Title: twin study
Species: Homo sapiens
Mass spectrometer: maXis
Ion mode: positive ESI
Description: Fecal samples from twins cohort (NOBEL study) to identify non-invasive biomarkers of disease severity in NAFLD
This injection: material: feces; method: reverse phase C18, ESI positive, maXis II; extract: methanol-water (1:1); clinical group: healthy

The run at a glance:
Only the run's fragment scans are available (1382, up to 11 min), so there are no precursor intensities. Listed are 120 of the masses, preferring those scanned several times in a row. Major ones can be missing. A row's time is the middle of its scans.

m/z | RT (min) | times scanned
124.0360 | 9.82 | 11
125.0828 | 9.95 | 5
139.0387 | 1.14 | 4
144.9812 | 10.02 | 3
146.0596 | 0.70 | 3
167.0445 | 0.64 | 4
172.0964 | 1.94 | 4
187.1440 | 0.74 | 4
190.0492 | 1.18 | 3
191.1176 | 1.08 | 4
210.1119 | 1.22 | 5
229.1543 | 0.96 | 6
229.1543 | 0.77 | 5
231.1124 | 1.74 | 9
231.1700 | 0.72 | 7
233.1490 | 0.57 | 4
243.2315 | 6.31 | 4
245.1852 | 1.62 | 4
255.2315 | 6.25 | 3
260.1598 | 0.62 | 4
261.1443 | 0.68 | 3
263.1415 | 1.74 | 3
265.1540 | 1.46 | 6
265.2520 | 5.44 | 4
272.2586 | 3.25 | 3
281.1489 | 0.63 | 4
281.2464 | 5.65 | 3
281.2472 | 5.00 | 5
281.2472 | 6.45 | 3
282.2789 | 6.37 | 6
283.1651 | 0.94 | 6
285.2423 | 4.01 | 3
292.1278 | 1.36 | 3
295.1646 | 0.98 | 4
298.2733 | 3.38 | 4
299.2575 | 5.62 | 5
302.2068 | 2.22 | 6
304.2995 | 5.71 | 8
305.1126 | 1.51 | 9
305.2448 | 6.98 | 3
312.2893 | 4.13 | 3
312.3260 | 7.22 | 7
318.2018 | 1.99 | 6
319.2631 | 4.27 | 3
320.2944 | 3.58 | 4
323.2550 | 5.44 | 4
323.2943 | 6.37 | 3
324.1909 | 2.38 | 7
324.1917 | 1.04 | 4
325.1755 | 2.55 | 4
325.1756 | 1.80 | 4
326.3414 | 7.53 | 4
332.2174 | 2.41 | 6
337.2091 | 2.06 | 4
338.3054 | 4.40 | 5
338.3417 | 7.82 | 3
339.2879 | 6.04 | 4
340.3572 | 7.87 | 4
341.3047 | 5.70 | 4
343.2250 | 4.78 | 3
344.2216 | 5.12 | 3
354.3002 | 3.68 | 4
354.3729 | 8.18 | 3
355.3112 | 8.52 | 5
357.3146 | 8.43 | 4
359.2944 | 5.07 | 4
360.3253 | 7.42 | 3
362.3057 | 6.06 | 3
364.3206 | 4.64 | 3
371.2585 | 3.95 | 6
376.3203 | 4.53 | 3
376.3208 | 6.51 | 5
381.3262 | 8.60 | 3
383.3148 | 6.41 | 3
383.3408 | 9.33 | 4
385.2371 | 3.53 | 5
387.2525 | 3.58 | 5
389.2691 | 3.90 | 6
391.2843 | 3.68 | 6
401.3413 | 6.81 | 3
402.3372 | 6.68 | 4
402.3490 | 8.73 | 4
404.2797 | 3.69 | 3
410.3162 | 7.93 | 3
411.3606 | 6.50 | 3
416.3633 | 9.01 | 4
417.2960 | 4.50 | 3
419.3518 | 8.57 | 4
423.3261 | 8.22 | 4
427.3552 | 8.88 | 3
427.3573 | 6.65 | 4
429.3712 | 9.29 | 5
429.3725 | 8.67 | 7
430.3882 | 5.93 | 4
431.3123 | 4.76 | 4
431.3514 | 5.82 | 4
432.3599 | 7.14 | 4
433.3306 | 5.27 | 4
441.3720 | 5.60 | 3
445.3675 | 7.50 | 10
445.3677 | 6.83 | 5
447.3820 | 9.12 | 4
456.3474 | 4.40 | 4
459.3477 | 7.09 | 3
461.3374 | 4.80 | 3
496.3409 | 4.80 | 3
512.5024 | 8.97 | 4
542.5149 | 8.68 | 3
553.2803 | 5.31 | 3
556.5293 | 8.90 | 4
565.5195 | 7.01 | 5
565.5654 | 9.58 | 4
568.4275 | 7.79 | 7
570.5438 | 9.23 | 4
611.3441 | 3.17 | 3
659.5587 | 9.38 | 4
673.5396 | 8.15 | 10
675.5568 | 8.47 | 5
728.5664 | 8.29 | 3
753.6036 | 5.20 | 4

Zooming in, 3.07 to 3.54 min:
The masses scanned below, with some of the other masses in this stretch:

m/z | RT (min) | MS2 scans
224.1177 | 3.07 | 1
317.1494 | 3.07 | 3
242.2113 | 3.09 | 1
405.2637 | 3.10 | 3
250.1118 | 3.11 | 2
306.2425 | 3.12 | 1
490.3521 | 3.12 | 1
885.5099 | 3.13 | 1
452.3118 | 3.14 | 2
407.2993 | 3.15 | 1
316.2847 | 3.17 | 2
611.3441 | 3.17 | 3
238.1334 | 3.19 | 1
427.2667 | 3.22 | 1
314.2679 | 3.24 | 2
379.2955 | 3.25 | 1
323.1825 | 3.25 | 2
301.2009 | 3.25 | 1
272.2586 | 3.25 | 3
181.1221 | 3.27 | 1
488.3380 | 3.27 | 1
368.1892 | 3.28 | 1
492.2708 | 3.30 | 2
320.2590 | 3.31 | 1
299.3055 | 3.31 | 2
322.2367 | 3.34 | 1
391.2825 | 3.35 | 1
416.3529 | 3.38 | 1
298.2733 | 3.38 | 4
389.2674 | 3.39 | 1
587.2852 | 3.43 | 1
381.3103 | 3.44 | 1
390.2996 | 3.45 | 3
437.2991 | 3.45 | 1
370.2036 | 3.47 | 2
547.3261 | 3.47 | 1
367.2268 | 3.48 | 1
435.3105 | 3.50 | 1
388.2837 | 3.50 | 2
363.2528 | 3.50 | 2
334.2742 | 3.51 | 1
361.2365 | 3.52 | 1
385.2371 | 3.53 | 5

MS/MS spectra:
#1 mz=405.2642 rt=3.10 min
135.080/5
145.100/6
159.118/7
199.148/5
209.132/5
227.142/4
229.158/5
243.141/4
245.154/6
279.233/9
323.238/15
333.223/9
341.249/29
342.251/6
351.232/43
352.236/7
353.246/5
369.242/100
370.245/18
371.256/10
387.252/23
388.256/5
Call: Level 3: C24H36O5 | [M+H]+ | 3a-7,12-diketo-cholanic-acid or isomer | CC(CCC(=O)O)C1CCC2C3C(=O)CC4CC(O)CCC4(C)C3CC(=O)C12C Could also be CC(CCC(=O)O)C1CCC2C3C(=O)C(=O)C4CC(O)CCC4(C)C3CCC12C.
Peaks: 199.148 C15H19+; 323.238 C23H31O+; 351.232 C24H31O2+ (3 H2O lost); 369.242 C24H33O3+ (2 H2O lost); 387.252 C24H35O4+ (H2O lost)

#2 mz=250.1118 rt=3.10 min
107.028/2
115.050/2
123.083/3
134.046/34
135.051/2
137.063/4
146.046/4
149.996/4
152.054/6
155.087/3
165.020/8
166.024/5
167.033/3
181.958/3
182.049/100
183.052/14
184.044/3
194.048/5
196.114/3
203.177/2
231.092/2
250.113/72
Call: Likely formula C11H15N5S ([M+H]+, ion C11H16N5S+). A better scan would help confirm this.
Candidates for C11H15N5S [M+H]+, with the chance of each: N-(3-methylbut-2-enyl)-2-methylsulfanyl-7H-purin-6-amine, CSc1nc(NCC=C(C)C)c2[nH]cnc2n1, p=0.19; N-(3-methylbut-3-enyl)-2-methylsulfanyl-7H-purin-6-amine, C=C(C)CCNc1nc(SC)nc2nc[nH]c12, p=0.05; something else, p=0.76
Peaks: 134.046 C5H4N5+ (C6H12S lost); 182.049 C6H8N5S+ (C5H8 lost); 250.113 C11H16N5S+ precursor

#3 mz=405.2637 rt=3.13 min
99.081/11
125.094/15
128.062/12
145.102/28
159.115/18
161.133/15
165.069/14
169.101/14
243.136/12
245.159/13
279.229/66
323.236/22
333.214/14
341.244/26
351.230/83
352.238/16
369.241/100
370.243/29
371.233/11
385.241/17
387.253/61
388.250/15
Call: Likely formula C24H36O5 ([M+H]+, ion C24H37O5+).
Candidates for C24H36O5 [M+H]+, with the chance of each: 3alpha,11-Dihydroxy-12-oxo-5beta-chol-9(11)-en-24-oic Acid, CC(CCC(=O)O)C1CCC2C3CCC4CC(O)CCC4(C)C3=C(O)C(=O)C12C, p=0.08; 7beta-hydroxy-3,12-dioxo-5beta-cholan-24-oate, CC(CCC(=O)O)C1CCC2C3C(O)CC4CC(=O)CCC4(C)C3CC(=O)C12C, p=0.07; 3alpha-Hydroxy-1,7-dioxo-5beta-cholan-24-oic Acid, CC(CCC(=O)O)C1CCC2C3C(=O)CC4CC(O)CC(=O)C4(C)C3CCC12C, p=0.04; 2beta,3beta-Dihydroxy-6-oxo-5alpha-chol-7-en-24-oic acid, CC(CCC(=O)O)C1CCC2C3=CC(=O)C4CC(O)C(O)CC4(C)C3CCC21C, p=0.04; 6,7-diketolithocholic acid, CC(CCC(=O)O)C1CCC2C3C(=O)C(=O)C4CC(O)CCC4(C)C3CCC12C, p=0.04; something else, p=0.73
Peaks: 99.081 C6H11O+; 128.062 C10H8+•; 161.133 C12H17+; 165.069 C13H9+; 169.101 C13H13+; 243.136 C16H19O2+ (C8H18O3 lost); 323.236 C23H31O+; 351.230 C24H31O2+ (3 H2O lost); 352.238 C24H32O2+•; 369.241 C24H33O3+ (2 H2O lost); 387.253 C24H35O4+ (H2O lost)

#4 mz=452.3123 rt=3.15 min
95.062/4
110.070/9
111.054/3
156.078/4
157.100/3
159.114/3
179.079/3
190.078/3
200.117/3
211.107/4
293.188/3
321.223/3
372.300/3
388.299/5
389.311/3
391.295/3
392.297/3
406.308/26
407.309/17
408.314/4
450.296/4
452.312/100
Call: Likely formula C24H41N3O5 ([M+H]+, ion C24H42N3O5+). A better scan would help confirm this.
Candidates for C24H41N3O5 [M+H]+, with the chance of each: O=C(O)CCCCCCCCCCCCCCCCC(=O)NC(Cc1cnc[nH]1)C(=O)O (in silico), p=0.13; something else, p=0.87
Peaks: 110.070 C5H8N3+; 111.054 C5H7N2O+; 157.100 C12H13+; 190.078 C15H10+•; 200.117 C12H14N3+; 211.107 C10H15N2O3+; 293.188 C21H25O+; 372.300 C23H38N3O+ (CH4O4 lost); 391.295 C23H39N2O3+ (CH3NO2 lost); 406.308 C23H40N3O3+ (CH2O2 lost); 452.312 C24H42N3O5+ precursor

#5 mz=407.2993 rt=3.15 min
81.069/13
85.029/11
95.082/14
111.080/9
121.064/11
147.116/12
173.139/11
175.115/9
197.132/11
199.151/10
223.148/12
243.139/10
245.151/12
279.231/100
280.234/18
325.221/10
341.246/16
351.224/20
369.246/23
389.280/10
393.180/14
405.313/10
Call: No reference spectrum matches. No confident formula. Low-mass fragments fit 147.116 C11H15+, 85.029 C4H5O2+, 81.069 C6H9+.

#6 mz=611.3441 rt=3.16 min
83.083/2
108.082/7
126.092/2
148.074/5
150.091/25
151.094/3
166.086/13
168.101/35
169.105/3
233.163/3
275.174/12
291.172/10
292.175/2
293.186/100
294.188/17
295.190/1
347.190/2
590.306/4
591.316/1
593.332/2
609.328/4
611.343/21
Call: Likely formula C33H46N4O7 ([M+H]+, ion C33H47N4O7+). Class: Tetrapyrroles and derivatives.
Peaks: 108.082 C7H10N+; 150.091 C9H12NO+; 166.086 C9H12NO2+; 168.101 C9H14NO2+; 275.174 C16H23N2O2+; 293.186 C16H25N2O3+; 611.343 C33H47N4O7+ precursor

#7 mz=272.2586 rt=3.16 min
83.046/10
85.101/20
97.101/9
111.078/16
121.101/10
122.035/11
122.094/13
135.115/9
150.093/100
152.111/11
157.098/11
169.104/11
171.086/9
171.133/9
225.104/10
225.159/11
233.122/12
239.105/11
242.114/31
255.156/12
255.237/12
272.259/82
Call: Best ion formula, uncertain: C16H34NO2+. Much of the strong signal is not assigned to this ion.

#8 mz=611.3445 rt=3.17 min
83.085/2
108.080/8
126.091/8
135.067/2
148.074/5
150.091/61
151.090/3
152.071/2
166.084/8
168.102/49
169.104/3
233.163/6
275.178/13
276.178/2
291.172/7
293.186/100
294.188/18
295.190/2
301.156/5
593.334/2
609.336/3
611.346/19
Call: Likely formula C33H46N4O7 ([M+H]+, ion C33H47N4O7+).
Peaks: 108.080 C7H10N+; 126.091 C7H12NO+; 150.091 C9H12NO+; 168.102 C9H14NO2+; 233.163 C14H21N2O+; 275.178 C21H23+; 293.186 C16H25N2O3+; 301.156 C17H21N2O3+; 611.346 C33H47N4O7+ precursor

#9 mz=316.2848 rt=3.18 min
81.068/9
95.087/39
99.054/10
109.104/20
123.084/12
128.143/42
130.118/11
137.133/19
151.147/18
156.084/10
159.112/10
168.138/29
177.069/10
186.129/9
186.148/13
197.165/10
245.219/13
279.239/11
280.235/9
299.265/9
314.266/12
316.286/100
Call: Best ion formula, uncertain: C18H38NO3+.

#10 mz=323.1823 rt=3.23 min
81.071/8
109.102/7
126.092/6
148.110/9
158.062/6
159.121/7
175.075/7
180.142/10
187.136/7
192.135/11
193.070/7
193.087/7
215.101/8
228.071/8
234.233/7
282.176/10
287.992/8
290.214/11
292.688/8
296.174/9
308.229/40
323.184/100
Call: Ion formula C16H28NaO5+; adduct and structure open. This ion alone may not settle the call.

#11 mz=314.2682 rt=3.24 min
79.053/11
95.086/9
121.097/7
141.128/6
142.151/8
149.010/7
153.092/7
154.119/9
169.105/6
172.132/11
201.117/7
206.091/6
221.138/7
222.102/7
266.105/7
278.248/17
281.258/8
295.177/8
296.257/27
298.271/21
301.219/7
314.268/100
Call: Ion formula C18H36NO3+; adduct and structure open.

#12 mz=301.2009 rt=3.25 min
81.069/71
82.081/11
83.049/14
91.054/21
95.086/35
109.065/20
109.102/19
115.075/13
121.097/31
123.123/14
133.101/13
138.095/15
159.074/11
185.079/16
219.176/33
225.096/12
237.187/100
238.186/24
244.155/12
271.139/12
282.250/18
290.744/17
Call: Ion formula C16H29O5+; adduct and structure open. Much of the strong signal is not assigned to this ion.

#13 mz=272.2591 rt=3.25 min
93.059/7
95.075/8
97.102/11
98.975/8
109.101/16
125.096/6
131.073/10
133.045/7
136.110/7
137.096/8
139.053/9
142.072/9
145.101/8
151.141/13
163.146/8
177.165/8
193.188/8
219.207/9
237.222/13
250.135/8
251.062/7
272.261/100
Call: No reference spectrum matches. No confident formula. Losses from the precursor: H2O + NH3 to 237.222.

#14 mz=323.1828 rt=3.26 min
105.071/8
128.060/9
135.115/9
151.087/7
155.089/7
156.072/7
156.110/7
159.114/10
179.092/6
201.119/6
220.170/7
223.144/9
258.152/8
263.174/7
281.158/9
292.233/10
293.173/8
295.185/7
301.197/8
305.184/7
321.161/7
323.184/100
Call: Ion formula C16H28NaO5+; adduct and structure open. This ion alone may not settle the call.

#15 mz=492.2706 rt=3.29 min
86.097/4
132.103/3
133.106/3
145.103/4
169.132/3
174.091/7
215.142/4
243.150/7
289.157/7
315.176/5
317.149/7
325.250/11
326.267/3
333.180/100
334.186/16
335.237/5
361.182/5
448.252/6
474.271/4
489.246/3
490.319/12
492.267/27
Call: Best ion formula, uncertain: C25H38N3O7+.
Peaks: 174.091 C11H12NO+; 215.142 C15H19O+; 243.150 C15H19N2O+; 317.149 C17H21N2O4+ (C8H17NO3 lost); 333.180 C18H25N2O4+ (C7H13NO3 lost); 335.237 C24H31O+ (CH7N3O6 lost); 492.267 C25H38N3O7+ precursor

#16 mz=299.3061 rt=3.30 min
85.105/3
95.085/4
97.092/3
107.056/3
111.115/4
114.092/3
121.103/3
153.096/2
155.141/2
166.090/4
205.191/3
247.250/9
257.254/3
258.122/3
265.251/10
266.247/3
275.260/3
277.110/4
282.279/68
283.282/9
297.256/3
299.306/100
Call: Likely formula C18H38N2O ([M+H]+, ion C18H39N2O+).
Candidates for C18H38N2O [M+H]+, with the chance of each: N-(2-aminoethyl)hexadecanamide, CCCCCCCCCCCCCCCC(=O)NCCN, p=0.10; N-(4-aminobutyl)tetradecanamide, CCCCCCCCCCCCCC(=O)NCCCCN, p=0.04; something else, p=0.86
Peaks: 95.085 C7H11+; 282.279 C18H36NO+ (NH3 lost); 299.306 C18H39N2O+ precursor

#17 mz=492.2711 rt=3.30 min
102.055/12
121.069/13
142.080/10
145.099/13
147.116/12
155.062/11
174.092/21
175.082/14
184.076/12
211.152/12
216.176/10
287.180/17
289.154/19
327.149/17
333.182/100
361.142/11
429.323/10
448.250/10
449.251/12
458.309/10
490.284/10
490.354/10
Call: Best ion formula, uncertain: C25H38N3O7+. A better scan would help confirm this.
Peaks: 102.055 C4H8NO2+; 147.116 C11H15+; 174.092 C11H12NO+; 184.076 C12H10NO+; 216.176 C15H22N+; 287.180 C22H23+; 289.154 C16H21N2O3+; 333.182 C18H25N2O4+ (C7H13NO3 lost)

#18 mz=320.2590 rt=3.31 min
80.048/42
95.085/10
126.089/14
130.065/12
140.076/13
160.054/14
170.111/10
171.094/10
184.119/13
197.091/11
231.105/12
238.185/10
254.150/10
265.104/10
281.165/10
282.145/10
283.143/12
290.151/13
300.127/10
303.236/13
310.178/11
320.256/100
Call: Best ion formula, uncertain: C20H34NO2+.

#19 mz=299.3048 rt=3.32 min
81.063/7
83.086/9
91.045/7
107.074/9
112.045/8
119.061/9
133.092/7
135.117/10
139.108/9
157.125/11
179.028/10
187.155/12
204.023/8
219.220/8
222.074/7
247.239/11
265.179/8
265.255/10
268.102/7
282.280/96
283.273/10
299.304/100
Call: Likely formula C18H38N2O ([M+H]+, ion C18H39N2O+).
Candidates for C18H38N2O [M+H]+, with the chance of each: octadecanehydrazide, CCCCCCCCCCCCCCCCCC(=O)NN, p=0.07; something else, p=0.93
Peaks: 83.086 C6H11+; 135.117 C10H15+; 282.280 C18H36NO+ (NH3 lost); 283.273 C17H35N2O+ (CH4 lost); 299.304 C18H39N2O+ precursor

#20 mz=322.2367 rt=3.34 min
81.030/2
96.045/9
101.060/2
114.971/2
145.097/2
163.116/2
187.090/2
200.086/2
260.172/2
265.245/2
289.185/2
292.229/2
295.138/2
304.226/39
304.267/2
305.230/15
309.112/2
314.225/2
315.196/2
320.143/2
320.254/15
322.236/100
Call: Likely formula C19H31NO3 ([M+H]+, ion C19H32NO3+).
Peaks: 96.045 C5H6NO+; 101.060 C5H9O2+; 304.226 C19H30NO2+ (H2O lost); 322.236 C19H32NO3+ precursor

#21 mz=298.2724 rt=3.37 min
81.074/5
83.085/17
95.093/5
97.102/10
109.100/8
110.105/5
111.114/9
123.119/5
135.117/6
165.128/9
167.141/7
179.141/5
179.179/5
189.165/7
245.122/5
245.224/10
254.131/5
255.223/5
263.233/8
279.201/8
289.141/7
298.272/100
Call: Best ion formula, uncertain: C18H36NO2+.

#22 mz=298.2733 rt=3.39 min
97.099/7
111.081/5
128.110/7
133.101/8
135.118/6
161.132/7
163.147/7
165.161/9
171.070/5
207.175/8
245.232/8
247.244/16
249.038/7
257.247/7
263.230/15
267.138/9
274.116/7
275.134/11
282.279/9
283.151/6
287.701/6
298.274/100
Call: Best ion formula, uncertain: C18H36NO2+.

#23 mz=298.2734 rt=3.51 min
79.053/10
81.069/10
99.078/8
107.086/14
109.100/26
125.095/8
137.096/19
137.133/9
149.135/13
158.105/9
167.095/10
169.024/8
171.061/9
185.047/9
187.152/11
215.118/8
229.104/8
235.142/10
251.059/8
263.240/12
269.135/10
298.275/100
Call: Ion formula C18H36NO2+; adduct and structure open.

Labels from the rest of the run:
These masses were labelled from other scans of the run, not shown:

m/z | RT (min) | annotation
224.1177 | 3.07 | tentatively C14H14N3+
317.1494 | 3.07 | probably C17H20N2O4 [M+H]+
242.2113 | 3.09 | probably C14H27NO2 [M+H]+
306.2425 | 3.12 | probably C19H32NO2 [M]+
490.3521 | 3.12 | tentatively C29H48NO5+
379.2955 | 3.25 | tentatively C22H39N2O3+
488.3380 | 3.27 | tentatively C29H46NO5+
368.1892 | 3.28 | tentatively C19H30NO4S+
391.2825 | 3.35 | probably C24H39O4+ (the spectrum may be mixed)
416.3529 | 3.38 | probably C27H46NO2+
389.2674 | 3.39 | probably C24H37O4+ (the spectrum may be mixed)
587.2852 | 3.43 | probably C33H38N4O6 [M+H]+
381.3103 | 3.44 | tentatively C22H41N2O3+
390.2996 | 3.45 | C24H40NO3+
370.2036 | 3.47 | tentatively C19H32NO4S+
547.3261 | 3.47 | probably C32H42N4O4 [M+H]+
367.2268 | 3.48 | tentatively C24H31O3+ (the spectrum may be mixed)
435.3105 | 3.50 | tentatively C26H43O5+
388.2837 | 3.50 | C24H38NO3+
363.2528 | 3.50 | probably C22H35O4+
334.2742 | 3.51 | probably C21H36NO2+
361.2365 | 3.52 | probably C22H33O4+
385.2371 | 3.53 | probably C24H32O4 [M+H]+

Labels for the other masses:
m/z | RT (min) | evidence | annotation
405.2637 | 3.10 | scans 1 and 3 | tentatively 3a-7,12-diketo-cholanic-acid or an isomer, C24H36O5 [M+H]+
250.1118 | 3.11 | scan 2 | probably C11H15N5S [M+H]+
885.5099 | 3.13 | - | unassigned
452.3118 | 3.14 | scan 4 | probably C24H41N3O5 [M+H]+
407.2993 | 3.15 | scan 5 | unassigned
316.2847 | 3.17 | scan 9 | tentatively C18H38NO3+
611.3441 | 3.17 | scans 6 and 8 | probably C33H46N4O7 [M+H]+
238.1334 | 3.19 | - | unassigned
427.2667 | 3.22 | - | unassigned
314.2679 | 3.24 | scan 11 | probably C18H36NO3+
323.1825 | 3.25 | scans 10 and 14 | probably C16H28NaO5+
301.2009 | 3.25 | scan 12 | probably C16H29O5+ (the spectrum may be mixed)
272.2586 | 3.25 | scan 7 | tentatively C16H34NO2+ (the spectrum may be mixed)
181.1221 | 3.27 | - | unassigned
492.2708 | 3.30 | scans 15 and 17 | tentatively C25H38N3O7+
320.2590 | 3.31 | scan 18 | tentatively C20H34NO2+
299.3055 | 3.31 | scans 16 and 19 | probably C18H38N2O [M+H]+
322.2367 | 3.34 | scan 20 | probably C19H31NO3 [M+H]+
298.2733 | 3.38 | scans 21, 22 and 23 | tentatively C18H36NO2+
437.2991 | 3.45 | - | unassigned